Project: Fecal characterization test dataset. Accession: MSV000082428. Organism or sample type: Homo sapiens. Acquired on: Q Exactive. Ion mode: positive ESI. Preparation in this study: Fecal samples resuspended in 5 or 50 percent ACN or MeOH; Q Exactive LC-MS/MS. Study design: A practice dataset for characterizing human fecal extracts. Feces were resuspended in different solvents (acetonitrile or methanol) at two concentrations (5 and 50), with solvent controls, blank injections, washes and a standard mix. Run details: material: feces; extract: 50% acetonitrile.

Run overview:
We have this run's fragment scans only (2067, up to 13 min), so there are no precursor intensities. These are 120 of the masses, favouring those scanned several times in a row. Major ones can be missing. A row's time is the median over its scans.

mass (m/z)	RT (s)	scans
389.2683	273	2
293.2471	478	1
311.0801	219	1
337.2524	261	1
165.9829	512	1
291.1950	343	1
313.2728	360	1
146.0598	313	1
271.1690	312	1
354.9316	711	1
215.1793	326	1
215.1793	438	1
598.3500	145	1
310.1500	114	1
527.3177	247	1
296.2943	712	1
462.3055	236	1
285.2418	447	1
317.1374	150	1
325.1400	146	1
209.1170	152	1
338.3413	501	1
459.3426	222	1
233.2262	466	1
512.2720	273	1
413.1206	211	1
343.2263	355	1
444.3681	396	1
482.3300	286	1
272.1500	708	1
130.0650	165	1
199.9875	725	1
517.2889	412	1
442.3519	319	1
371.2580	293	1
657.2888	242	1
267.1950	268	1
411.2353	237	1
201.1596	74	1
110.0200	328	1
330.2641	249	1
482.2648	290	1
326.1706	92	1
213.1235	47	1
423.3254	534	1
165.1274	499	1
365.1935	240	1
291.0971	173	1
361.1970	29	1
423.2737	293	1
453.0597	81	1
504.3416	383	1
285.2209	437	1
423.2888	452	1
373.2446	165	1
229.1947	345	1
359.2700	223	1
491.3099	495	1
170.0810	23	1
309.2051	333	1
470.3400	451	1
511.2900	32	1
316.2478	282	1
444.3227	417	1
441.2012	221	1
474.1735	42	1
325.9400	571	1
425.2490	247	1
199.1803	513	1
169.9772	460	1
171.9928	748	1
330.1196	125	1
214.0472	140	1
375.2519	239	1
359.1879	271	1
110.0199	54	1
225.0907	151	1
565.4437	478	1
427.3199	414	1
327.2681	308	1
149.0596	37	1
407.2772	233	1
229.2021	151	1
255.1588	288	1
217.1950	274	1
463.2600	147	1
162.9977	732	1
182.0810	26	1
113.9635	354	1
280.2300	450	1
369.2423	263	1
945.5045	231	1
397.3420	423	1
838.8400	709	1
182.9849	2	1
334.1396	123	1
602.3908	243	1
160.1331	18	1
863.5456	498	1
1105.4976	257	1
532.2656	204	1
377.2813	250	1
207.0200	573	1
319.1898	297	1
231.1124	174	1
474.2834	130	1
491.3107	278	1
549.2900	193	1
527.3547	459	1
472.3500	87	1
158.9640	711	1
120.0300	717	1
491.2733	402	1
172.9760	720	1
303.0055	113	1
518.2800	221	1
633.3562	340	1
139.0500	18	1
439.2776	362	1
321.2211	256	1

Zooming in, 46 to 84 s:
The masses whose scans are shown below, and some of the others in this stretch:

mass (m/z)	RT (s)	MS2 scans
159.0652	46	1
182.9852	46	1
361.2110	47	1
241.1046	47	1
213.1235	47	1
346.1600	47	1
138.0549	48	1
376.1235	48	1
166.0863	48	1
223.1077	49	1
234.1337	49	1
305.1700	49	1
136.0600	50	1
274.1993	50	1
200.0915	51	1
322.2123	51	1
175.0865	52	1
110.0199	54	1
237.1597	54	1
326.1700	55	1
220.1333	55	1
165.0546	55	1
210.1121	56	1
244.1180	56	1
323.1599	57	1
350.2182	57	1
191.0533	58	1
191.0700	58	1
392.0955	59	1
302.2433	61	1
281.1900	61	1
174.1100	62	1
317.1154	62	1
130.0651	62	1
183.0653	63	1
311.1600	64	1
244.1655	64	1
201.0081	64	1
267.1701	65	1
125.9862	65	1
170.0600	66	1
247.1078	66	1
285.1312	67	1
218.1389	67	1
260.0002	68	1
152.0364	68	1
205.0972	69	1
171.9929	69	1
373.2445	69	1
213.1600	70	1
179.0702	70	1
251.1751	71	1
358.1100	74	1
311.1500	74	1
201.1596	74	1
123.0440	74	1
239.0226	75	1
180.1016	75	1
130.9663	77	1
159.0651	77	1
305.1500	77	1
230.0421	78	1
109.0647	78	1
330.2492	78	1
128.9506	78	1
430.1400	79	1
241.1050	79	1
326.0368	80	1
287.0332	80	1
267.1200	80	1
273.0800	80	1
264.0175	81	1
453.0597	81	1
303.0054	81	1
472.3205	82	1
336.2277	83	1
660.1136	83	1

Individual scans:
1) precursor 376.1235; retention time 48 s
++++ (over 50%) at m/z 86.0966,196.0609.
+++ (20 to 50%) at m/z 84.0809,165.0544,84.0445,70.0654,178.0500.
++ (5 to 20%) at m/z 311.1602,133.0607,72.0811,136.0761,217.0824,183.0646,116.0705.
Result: C15H22NO10+; most likely C15H21NO10 as [M+H]+. No structure assigned.
Peak assignments: 196.0609: C9H10NO4+ (C6H12O6 lost); 183.0646: C9H11O4+ (C6H11NO6 lost); 178.0500: C9H8NO3+ (C6H14O7 lost); 165.0544: C9H9O3+; 136.0761: C8H10NO+; 116.0705: C5H10NO2+; 86.0966: C5H12N+; 84.0809: C5H10N+; 84.0445: C4H6NO+; 72.0811: C4H10N+; 70.0654: C4H8N+
Possible structures (probability): CC(=O)NC1C(O)CC(O)(C(=O)O)OC1C(OC(C)=O)C(O)COC(C)=O as [M+H-H2O]+: 0.07; CC(=O)NC1C(OC(C)=O)CC2(O)OC1C(C(O)COC(C)=O)OC2=O as [M+H]+: 0.06; CC(=O)NC1C(O)C=C(C(=O)O)OC1C(OC(C)=O)C(O)COC(C)=O as [M+H]+ (in silico): 0.04; none of these: 0.83

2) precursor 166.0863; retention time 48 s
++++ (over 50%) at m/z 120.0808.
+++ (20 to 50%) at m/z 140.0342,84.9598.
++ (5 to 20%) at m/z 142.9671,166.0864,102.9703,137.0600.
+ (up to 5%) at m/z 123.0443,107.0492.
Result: Composition C9H12NO2+; not identified further. May be an in-source fragment.
Peak assignments: 166.0864: C9H12NO2+ (precursor); 137.0600: C8H9O2+ (CH3N lost); 123.0443: C7H7O2+ (C2H5N lost); 120.0808: C8H10N+ (CH2O2 lost); 107.0492: C7H7O+ (C2H5NO lost)

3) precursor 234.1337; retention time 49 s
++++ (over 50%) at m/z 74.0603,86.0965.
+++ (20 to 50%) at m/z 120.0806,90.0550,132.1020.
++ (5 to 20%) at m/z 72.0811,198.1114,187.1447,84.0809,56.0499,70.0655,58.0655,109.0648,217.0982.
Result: C10H20NO5+; most likely C10H19NO5 as [M+H]+. No structure assigned. Likely class: Carboxylic acids and derivatives.
Peak assignments: 132.1020: C6H14NO2+ (C4H6O3 lost); 120.0806: C8H10N+; 109.0648: C7H9O+; 90.0550: C3H8NO2+ (C7H12O3 lost); 86.0965: C5H12N+ (C5H8O5 lost); 84.0809: C5H10N+ (C5H10O5 lost); 74.0603: C3H8NO+ (C7H12O4 lost); 72.0811: C4H10N+ (C6H10O5 lost); 70.0655: C4H8N+ (C6H12O5 lost); 58.0655: C3H8N+ (C7H12O5 lost); 56.0499: C3H6N+ (C7H14O5 lost)

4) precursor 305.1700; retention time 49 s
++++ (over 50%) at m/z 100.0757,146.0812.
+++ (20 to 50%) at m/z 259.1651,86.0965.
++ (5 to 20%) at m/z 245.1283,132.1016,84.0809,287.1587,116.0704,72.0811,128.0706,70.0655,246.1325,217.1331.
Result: C13H25N2O6+; most likely C13H24N2O6 as [M+H]+. No structure assigned. Likely class: Carboxylic acids and derivatives.
Peak assignments: 259.1651: C12H23N2O4+ (CH2O2 lost); 146.0812: C6H12NO3+ (C7H13NO3 lost); 132.1016: C6H14NO2+ (C7H11NO4 lost); 128.0706: C6H10NO2+ (C7H15NO4 lost); 116.0704: C5H10NO2+ (C8H15NO4 lost); 100.0757: C5H10NO+; 86.0965: C5H12N+; 84.0809: C5H10N+; 72.0811: C4H10N+; 70.0655: C4H8N+
Possible structures for C13H24N2O6 [M+H]+ (probability): CCC(C)C(NC(=O)C(NC(C)C(=O)O)C(C)O)C(=O)O (in silico): 0.05; CCC(C)C(NC(=O)C(C)NC(C(=O)O)C(C)O)C(=O)O (in silico): 0.05; none of these: 0.90

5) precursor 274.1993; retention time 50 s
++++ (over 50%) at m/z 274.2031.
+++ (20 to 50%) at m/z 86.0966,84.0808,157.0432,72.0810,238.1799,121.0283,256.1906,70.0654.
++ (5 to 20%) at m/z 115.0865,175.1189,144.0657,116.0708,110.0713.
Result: Low-mass fragments fit 110.0713 C5H8N3+, 84.0808 C5H10N+, 72.0810 C4H10N+, 70.0654 C4H8N+. Often a marker: 110.0713 (histidine immonium), 84.0808 (lysine or pipecolate immonium), 70.0654 (proline immonium); isomers are possible.

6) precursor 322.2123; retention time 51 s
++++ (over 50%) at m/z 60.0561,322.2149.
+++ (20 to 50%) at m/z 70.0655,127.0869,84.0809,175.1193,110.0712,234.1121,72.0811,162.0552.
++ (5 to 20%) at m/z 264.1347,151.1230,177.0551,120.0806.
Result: Formula candidates: C17H28N3O3+ 0.59. If right, neutral C17H27N3O3, [M+H]+. Under C17H28N3O3+: assigned product ions: 264.1347 C13H18N3O3+, 234.1121 C13H16NO3+, 177.0551 C10H9O3+, 162.0552 C9H8NO2+, 151.1230 C9H15N2+, 127.0869 C6H11N2O+, 120.0806 C8H10N+, 110.0712 C5H8N3+, 84.0809 C5H10N+, 72.0811 C4H10N+, 70.0655 C4H8N+.

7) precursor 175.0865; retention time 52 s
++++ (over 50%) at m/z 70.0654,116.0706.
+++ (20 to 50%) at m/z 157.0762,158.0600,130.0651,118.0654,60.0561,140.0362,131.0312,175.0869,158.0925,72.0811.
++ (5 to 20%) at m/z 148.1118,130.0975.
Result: Tentatively 2-amino-1-(1H-indol-3-yl)ethanone, NCC(=O)c1c[nH]c2ccccc12 (C10H10N2O, [M+H]+).
Peak assignments: 175.0869: C10H11N2O+ (precursor); 158.0600: C10H8NO+ (NH3 lost); 157.0762: C10H9N2+ (H2O lost); 130.0651: C9H8N+ (CH3NO lost); 118.0654: C8H8N+ (C2H3NO lost); 70.0654: C4H8N+ (C6H3NO lost)
Possible structures for C10H10N2O [M+H]+ (probability): 2-amino-1-(1H-indol-3-yl)ethanone, NCC(=O)c1c[nH]c2ccccc12: 0.63; none of these: 0.37

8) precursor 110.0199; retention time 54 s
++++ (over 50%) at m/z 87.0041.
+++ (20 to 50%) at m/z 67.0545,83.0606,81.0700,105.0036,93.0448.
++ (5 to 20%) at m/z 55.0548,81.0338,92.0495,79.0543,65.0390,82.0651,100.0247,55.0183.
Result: Low-mass fragments fit 65.0390 C5H5+, 55.0183 C3H3O+.

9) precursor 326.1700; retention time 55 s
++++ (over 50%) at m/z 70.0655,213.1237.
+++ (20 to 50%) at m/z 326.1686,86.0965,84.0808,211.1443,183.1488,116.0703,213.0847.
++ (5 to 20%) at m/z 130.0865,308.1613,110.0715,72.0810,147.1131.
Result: Formula candidates: C15H24N3O5+ 0.84. If right, neutral C15H23N3O5, [M+H]+. Under C15H24N3O5+: assigned product ions: 308.1613 C15H22N3O4+, 213.1237 C10H17N2O3+, 211.1443 C11H19N2O2+, 183.1488 C10H19N2O+, 147.1131 C6H15N2O2+, 130.0865 C6H12NO2+, 116.0703 C5H10NO2+, 110.0715 C5H8N3+, 86.0965 C5H12N+, 84.0808 C5H10N+, 72.0810 C4H10N+, 70.0655 C4H8N+.

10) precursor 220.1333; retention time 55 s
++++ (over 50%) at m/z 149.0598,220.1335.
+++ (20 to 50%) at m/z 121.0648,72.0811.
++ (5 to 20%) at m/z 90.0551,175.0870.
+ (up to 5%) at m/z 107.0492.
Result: Composition C13H18NO2+; not identified further.
Peak assignments: 220.1335: C13H18NO2+ (precursor); 149.0598: C9H9O2+ (C4H9N lost); 121.0648: C8H9O+ (C5H9NO lost); 107.0492: C7H7O+ (C6H11NO lost); 90.0551: C3H8NO2+ (C10H10 lost); 72.0811: C4H10N+ (C9H8O2 lost)

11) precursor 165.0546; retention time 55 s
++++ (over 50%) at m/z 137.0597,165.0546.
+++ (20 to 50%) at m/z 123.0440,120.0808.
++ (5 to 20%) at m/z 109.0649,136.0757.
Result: Neutral losses: CO to 137.0597, C2H2O to 123.0440. Low-mass fragments fit 123.0440 C7H7O2+, 109.0649 C7H9O+.

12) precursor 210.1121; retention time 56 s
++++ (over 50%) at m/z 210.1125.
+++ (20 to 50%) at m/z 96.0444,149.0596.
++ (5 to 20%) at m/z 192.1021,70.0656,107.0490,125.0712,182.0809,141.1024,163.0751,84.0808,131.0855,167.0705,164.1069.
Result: Composition C11H16NO3+; not identified further.
Peak assignments: 210.1125: C11H16NO3+ (precursor); 192.1021: C11H14NO2+ (H2O lost); 182.0809: C9H12NO3+ (C2H4 lost); 167.0705: C9H11O3+ (C2H5N lost); 164.1069: C10H14NO+ (CH2O2 lost); 163.0751: C10H11O2+ (CH5NO lost); 149.0596: C9H9O2+ (C2H7NO lost); 131.0855: C10H11+ (CH5NO3 lost); 107.0490: C7H7O+ (C4H9NO2 lost); 96.0444: C5H6NO+ (C6H10O2 lost); 84.0808: C5H10N+ (C6H6O3 lost); 70.0656: C4H8N+ (C7H8O3 lost)

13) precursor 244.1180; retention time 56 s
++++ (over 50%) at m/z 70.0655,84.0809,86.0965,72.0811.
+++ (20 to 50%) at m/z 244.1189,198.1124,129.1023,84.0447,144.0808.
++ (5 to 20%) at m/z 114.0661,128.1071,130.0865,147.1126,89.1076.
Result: Composition C11H18NO5+; not identified further. Likely class: Carboxylic acids and derivatives.
Peak assignments: 244.1189: C11H18NO5+ (precursor); 198.1124: C10H16NO3+ (CH2O2 lost); 144.0808: C10H10N+; 130.0865: C6H12NO2+ (C5H6O3 lost); 128.1071: C7H14NO+ (C4H4O4 lost); 86.0965: C5H12N+ (C6H6O5 lost); 84.0809: C5H10N+ (C6H8O5 lost); 84.0447: C4H6NO+ (C7H12O4 lost); 72.0811: C4H10N+ (C7H8O5 lost); 70.0655: C4H8N+ (C7H10O5 lost)

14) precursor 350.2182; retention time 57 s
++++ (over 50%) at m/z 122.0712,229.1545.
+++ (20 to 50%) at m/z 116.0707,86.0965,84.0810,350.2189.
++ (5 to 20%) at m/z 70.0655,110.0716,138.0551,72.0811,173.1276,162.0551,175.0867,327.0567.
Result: Ion formula probably C17H28N5O3+. Another ion of the same compound would help confirm this.
Peak assignments: 350.2189: C17H28N5O3+ (precursor); 229.1545: C11H21N2O3+ (C6H7N3 lost); 175.0867: C10H11N2O+ (C7H17N3O2 lost); 173.1276: C8H17N2O2+ (C9H11N3O lost); 162.0551: C9H8NO2+ (C8H20N4O lost); 138.0551: C7H8NO2+; 122.0712: C6H8N3+; 116.0707: C5H10NO2+; 110.0716: C5H8N3+; 86.0965: C5H12N+; 84.0810: C5H10N+; 72.0811: C4H10N+; 70.0655: C4H8N+

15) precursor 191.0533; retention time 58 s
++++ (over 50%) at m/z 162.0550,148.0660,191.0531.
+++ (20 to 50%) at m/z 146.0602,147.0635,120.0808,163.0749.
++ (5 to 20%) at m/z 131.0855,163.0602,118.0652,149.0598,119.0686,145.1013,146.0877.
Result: Neutral losses: CO2 to 147.0635. Low-mass fragments fit 131.0855 C10H11+.

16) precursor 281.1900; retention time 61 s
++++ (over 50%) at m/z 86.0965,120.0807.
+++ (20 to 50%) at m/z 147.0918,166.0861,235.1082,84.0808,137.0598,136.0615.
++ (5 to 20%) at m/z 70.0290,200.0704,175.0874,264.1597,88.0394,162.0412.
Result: Low-mass fragments fit 86.0965 C5H12N+, 70.0290 C3H4NO+. Often a marker: 86.0965 (leucine or isoleucine immonium); isomers are possible. Formula candidates: C12H29N2O3S+ 0.14.

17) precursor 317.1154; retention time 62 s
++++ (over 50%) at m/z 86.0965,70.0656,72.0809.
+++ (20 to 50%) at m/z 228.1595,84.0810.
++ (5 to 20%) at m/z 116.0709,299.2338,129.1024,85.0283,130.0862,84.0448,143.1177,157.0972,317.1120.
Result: Low-mass fragments fit 157.0972 C7H13N2O2+, 143.1177 C7H15N2O+, 130.0862 C6H12NO2+, 129.1024 C6H13N2O+, 116.0709 C5H10NO2+, 86.0965 C5H12N+, 85.0283 C4H5O2+, 84.0810 C5H10N+, 84.0448 C4H6NO+, 72.0809 C4H10N+, 70.0656 C4H8N+. Often a marker: 86.0965 (leucine or isoleucine immonium), 84.0810 (lysine or pipecolate immonium), 70.0656 (proline immonium); isomers are possible.

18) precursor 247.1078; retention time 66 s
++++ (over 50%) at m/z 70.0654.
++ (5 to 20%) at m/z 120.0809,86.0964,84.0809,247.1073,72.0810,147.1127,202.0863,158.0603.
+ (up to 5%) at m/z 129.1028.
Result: Composition C13H15N2O3+; not identified further.
Peak assignments: 247.1073: C13H15N2O3+ (precursor); 202.0863: C12H12NO2+ (CH3NO lost); 158.0603: C10H8NO+ (C3H7NO2 lost); 120.0809: C8H10N+ (C5H5NO3 lost); 84.0809: C5H10N+ (C8H5NO3 lost); 72.0810: C4H10N+ (C9H5NO3 lost); 70.0654: C4H8N+ (C9H7NO3 lost)

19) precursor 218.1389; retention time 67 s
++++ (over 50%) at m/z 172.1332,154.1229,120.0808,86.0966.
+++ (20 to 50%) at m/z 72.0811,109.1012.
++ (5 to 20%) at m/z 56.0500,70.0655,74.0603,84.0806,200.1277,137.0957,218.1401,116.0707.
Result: Composition C10H20NO4+; not identified further. Likely class: Carboxylic acids and derivatives.
Peak assignments: 218.1401: C10H20NO4+ (precursor); 200.1277: C10H18NO3+ (H2O lost); 172.1332: C9H18NO2+ (CH2O2 lost); 154.1229: C9H16NO+ (CH2O2 + H2O lost); 137.0957: C9H13O+; 120.0808: C8H10N+; 116.0707: C5H10NO2+ (C5H10O2 lost); 109.1012: C8H13+ (C2H7NO4 lost); 86.0966: C5H12N+ (C5H8O4 lost); 84.0806: C5H10N+ (C5H10O4 lost); 74.0603: C3H8NO+ (C7H12O3 lost); 72.0811: C4H10N+ (C6H10O4 lost); 70.0655: C4H8N+ (C6H12O4 lost); 56.0500: C3H6N+ (C7H14O4 lost)

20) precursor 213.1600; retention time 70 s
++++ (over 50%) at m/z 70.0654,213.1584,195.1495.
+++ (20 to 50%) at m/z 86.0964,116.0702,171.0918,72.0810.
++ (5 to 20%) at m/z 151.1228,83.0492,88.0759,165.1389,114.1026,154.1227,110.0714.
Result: Composition C11H21N2O2+; not identified further.
Peak assignments: 213.1584: C11H21N2O2+ (precursor); 195.1495: C11H19N2O+ (H2O lost); 165.1389: C10H17N2+ (CH4O2 lost); 154.1227: C9H16NO+ (C2H5NO lost); 151.1228: C9H15N2+ (C2H6O2 lost); 116.0702: C5H10NO2+ (C6H11N lost); 88.0759: C4H10NO+ (C7H11NO lost); 86.0964: C5H12N+ (C6H9NO2 lost); 83.0492: C5H7O+ (C6H14N2O lost); 72.0810: C4H10N+ (C7H11NO2 lost); 70.0654: C4H8N+ (C7H13NO2 lost)

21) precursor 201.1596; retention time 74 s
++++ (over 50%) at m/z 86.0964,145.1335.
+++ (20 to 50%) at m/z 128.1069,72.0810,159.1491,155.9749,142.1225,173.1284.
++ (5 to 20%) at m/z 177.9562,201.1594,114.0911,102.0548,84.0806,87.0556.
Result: C10H21N2O2+; most likely C10H20N2O2 as [M+H]+. No structure assigned. Likely class: Carboxylic acids and derivatives.
Peak assignments: 201.1594: C10H21N2O2+ (precursor); 173.1284: C8H17N2O2+ (C2H4 lost); 159.1491: C8H19N2O+ (C2H2O lost); 145.1335: C7H17N2O+ (C3H4O lost); 142.1225: C8H16NO+ (C2H5NO lost); 128.1069: C7H14NO+ (C3H7NO lost); 114.0911: C6H12NO+ (C4H9NO lost); 102.0548: C4H8NO2+ (C6H13N lost); 87.0556: C3H7N2O+ (C7H14O lost); 86.0964: C5H12N+ (C5H9NO2 lost); 84.0806: C5H10N+ (C5H11NO2 lost); 72.0810: C4H10N+ (C6H11NO2 lost)
Possible structures for C10H20N2O2 [M+H]+ (probability): CCC(=O)NCCCCCNC(C)=O (in silico): 0.11; none of these: 0.89

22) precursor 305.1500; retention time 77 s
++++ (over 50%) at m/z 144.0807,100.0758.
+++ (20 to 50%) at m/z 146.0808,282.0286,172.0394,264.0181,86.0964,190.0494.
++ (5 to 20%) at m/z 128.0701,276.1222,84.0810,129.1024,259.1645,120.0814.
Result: C16H21N2O4+; most likely C16H20N2O4 as [M+H]+. No structure assigned. This scan alone may not settle the call.
Peak assignments: 276.1222: C15H18NO4+ (CH3N lost); 190.0494: C10H8NO3+ (C6H13NO lost); 172.0394: C10H6NO2+ (C6H15NO2 lost); 146.0808: C6H12NO3+ (C10H9NO lost); 144.0807: C10H10N+ (C6H11NO4 lost); 129.1024: C6H13N2O+ (C10H8O3 lost); 128.0701: C6H10NO2+ (C10H11NO2 lost); 120.0814: C8H10N+ (C8H11NO4 lost); 100.0758: C5H10NO+; 86.0964: C5H12N+; 84.0810: C5H10N+

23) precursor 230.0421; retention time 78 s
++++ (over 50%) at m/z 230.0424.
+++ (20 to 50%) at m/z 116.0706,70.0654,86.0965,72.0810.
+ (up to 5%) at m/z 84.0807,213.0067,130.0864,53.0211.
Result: Formula candidates: C5H13NO7P+ 0.68; C7H13KNO5+ 0.16. Under C5H13NO7P+: fragments: 116.0706 C5H10NO2+, 84.0807 C5H10N+, 72.0810 C4H10N+, 70.0654 C4H8N+.

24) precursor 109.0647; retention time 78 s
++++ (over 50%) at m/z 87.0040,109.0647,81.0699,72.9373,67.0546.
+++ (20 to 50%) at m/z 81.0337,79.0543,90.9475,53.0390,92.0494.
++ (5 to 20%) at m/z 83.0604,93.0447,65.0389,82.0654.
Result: Ion formula probably C7H9O+. The call may need more than this one scan.

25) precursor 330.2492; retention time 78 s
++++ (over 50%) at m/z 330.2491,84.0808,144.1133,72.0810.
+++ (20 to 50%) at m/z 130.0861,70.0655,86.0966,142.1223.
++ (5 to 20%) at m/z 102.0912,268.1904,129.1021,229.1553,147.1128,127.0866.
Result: Ion formula probably C15H32N5O3+. Likely class: Carboxylic acids and derivatives.
Peak assignments: 330.2491: C15H32N5O3+ (precursor); 229.1553: C11H21N2O3+ (C4H11N3 lost); 147.1128: C6H15N2O2+ (C9H17N3O lost); 144.1133: C6H14N3O+ (C9H18N2O2 lost); 142.1223: C8H16NO+ (C7H16N4O2 lost); 130.0861: C6H12NO2+; 129.1021: C6H13N2O+; 127.0866: C6H11N2O+; 102.0912: C5H12NO+; 86.0966: C5H12N+; 84.0808: C5H10N+; 72.0810: C4H10N+; 70.0655: C4H8N+

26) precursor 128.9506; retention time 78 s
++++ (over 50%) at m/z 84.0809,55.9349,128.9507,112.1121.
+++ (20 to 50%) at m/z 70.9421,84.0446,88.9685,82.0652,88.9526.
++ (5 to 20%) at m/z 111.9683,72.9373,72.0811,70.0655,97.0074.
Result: Likely inorganic or metal-containing ion.

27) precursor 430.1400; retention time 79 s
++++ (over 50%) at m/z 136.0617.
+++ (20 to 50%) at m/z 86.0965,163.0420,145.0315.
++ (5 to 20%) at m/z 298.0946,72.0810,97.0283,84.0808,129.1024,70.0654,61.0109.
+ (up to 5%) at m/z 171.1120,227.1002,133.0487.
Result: C16H24N5O7S+; most likely C16H23N5O7S as [M+H]+. No structure assigned. Likely class: 5'-deoxyribonucleosides.
Peak assignments: 171.1120: C8H15N2O2+; 163.0420: C6H11O3S+; 145.0315: C6H9O2S+; 136.0617: C5H6N5+; 133.0487: C5H9O4+; 129.1024: C6H13N2O+; 97.0283: C5H5O2+; 86.0965: C5H12N+; 84.0808: C5H10N+; 72.0810: C4H10N+; 70.0654: C4H8N+; 61.0109: C2H5S+
Possible structures for C16H23N5O7S [M+H]+ (probability): CSCC1OC(n2cnc3c(NC4OC(CO)C(O)C4O)ncnc32)C(O)C1O (in silico): 0.20; none of these: 0.80

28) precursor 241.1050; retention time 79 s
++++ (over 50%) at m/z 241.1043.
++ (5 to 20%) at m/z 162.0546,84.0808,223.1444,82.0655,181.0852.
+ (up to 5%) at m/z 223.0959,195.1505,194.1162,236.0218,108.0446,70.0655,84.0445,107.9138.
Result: Neutral losses: H2O to 223.0959, C2H4O2 to 181.0852. Low-mass fragments fit 108.0446 C6H6NO+, 84.0808 C5H10N+, 84.0445 C4H6NO+, 82.0655 C5H8N+, 70.0655 C4H8N+. Often a marker: 84.0808 (lysine or pipecolate immonium), 84.0445 (glutamate or glutamine fragment), 70.0655 (proline immonium); isomers are possible.

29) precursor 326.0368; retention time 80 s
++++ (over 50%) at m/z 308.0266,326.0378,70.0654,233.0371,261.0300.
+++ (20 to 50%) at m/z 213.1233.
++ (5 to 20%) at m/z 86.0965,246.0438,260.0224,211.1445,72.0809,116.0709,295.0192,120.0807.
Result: [M+H]+ of C11H11N5O3S2, probably Urothion, CSc1c(C(O)CO)sc2nc3nc(N)[nH]c(=O)c3nc12. Likely class: Pteridines and derivatives.
Peak assignments: 326.0378: C11H12N5O3S2+ (precursor); 308.0266: C11H10N5O2S2+ (H2O lost); 295.0192: C10H9N5O2S2+•; 246.0438: C10H8N5OS+ (CH4O2S lost); 120.0807: C8H10N+; 70.0654: C4H8N+
Possible structures for C11H11N5O3S2 [M+H]+ (probability): Urothion, CSc1c(C(O)CO)sc2nc3nc(N)[nH]c(=O)c3nc12: 0.75; none of these: 0.25

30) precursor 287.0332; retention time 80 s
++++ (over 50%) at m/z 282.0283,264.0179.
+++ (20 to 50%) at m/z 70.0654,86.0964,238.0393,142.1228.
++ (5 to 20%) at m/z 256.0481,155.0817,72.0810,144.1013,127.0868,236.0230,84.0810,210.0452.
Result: Low-mass fragments fit 86.0964 C5H12N+, 84.0810 C5H10N+, 72.0810 C4H10N+, 70.0654 C4H8N+. Often a marker: 86.0964 (leucine or isoleucine immonium), 70.0654 (proline immonium); isomers are possible.

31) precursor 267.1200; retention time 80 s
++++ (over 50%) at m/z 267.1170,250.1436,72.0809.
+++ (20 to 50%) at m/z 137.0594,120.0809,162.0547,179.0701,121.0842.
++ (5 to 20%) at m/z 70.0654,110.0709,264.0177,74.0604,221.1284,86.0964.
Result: Low-mass fragments fit 120.0809 C8H10N+, 110.0709 C5H8N3+, 86.0964 C5H12N+, 74.0604 C3H8NO+, 72.0809 C4H10N+, 70.0654 C4H8N+. Often a marker: 120.0809 (phenylalanine immonium), 70.0654 (proline immonium); isomers are possible.

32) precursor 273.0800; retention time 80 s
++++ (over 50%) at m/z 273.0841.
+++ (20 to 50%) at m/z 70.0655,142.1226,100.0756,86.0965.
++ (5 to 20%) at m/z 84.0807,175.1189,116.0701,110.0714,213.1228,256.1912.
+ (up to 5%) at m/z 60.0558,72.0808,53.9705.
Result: Low-mass fragments fit 72.0808 C4H10N+, 70.0655 C4H8N+. Often a marker: 70.0655 (proline immonium); isomers are possible.

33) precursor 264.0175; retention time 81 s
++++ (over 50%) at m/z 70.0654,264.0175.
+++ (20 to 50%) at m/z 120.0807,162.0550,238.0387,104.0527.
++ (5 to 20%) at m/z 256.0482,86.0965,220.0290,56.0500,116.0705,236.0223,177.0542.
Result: Neutral losses: CO2 to 220.0290. Low-mass fragments fit 70.0654 C4H8N+, 56.0500 C3H6N+. Often a marker: 70.0654 (proline immonium); isomers are possible.

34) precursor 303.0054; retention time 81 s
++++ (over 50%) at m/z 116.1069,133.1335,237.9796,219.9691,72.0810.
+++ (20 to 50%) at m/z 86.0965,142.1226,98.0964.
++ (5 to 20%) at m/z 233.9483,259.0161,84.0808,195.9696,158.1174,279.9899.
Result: Neutral losses: CO2 to 259.0161. Low-mass fragments fit 98.0964 C6H12N+, 86.0965 C5H12N+, 84.0808 C5H10N+, 72.0810 C4H10N+. Often a marker: 86.0965 (leucine or isoleucine immonium), 84.0808 (lysine or pipecolate immonium); isomers are possible.

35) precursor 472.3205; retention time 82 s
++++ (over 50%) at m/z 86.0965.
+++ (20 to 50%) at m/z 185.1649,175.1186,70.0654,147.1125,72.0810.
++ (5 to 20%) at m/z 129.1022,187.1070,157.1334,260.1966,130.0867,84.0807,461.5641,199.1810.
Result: Low-mass fragments fit 157.1334 C8H17N2O+, 147.1125 C6H15N2O2+, 130.0867 C6H12NO2+, 129.1022 C6H13N2O+, 86.0965 C5H12N+, 84.0807 C5H10N+, 72.0810 C4H10N+, 70.0654 C4H8N+. Often a marker: 86.0965 (leucine or isoleucine immonium), 70.0654 (proline immonium); isomers are possible.

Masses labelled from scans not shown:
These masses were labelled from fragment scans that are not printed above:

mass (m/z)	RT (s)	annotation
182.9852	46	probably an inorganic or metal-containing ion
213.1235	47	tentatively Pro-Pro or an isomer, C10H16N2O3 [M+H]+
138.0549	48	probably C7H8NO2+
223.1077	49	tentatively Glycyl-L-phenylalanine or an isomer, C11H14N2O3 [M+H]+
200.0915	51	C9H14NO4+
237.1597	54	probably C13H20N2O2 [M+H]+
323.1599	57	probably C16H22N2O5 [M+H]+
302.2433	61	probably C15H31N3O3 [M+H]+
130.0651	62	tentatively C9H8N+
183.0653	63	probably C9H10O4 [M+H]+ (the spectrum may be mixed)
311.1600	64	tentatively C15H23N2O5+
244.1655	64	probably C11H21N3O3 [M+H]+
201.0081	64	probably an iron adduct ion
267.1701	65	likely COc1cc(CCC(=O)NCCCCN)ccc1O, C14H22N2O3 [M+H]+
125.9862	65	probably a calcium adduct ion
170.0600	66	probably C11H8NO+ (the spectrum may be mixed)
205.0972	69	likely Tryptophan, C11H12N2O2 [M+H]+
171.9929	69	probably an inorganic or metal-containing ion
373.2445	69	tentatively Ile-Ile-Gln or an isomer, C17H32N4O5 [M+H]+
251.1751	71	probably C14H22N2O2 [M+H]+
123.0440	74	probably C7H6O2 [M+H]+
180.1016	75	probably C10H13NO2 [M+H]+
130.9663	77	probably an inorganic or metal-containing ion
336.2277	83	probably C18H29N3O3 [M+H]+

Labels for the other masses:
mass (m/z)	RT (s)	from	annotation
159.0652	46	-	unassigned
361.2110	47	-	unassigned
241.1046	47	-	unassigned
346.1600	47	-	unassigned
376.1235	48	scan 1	probably C15H21NO10 [M+H]+
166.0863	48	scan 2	C9H12NO2+
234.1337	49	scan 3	probably C10H19NO5 [M+H]+
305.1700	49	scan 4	probably C13H24N2O6 [M+H]+
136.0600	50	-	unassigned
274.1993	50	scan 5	unassigned
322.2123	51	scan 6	unassigned
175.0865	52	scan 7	tentatively 2-amino-1-(1H-indol-3-yl)ethanone, C10H10N2O [M+H]+
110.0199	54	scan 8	unassigned
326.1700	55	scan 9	unassigned
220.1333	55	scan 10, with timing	probably [M+H-NH3]+ of the molecule that gives 237.1597 (C13H20N2O2)
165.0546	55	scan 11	unassigned
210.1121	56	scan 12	C11H16NO3+
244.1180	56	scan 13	C11H18NO5+
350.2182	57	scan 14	tentatively C17H28N5O3+
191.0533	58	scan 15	unassigned
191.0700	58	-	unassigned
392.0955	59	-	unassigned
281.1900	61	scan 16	unassigned
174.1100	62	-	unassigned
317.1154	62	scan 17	unassigned
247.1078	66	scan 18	C13H15N2O3+
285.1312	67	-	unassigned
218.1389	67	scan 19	C10H20NO4+
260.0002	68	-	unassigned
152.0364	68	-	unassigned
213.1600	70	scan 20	C11H21N2O2+
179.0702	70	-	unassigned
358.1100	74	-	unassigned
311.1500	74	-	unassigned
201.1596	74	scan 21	probably C10H20N2O2 [M+H]+
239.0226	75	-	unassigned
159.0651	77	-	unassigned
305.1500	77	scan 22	probably C16H20N2O4 [M+H]+
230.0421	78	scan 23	unassigned
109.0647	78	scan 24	tentatively C7H9O+
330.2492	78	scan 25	tentatively C15H32N5O3+
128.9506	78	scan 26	probably an inorganic or metal-containing ion
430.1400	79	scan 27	probably C16H23N5O7S [M+H]+
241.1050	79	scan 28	unassigned
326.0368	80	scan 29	likely Urothion, C11H11N5O3S2 [M+H]+
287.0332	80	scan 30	unassigned
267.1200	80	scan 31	unassigned
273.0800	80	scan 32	unassigned
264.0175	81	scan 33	unassigned
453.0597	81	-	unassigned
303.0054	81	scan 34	unassigned
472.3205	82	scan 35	unassigned
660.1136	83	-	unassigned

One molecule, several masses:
- At 54 s, 2 masses probably come from one molecule, C13H20N2O2: 237.1597 [M+H]+ and 220.1333 [M+H-NH3]+.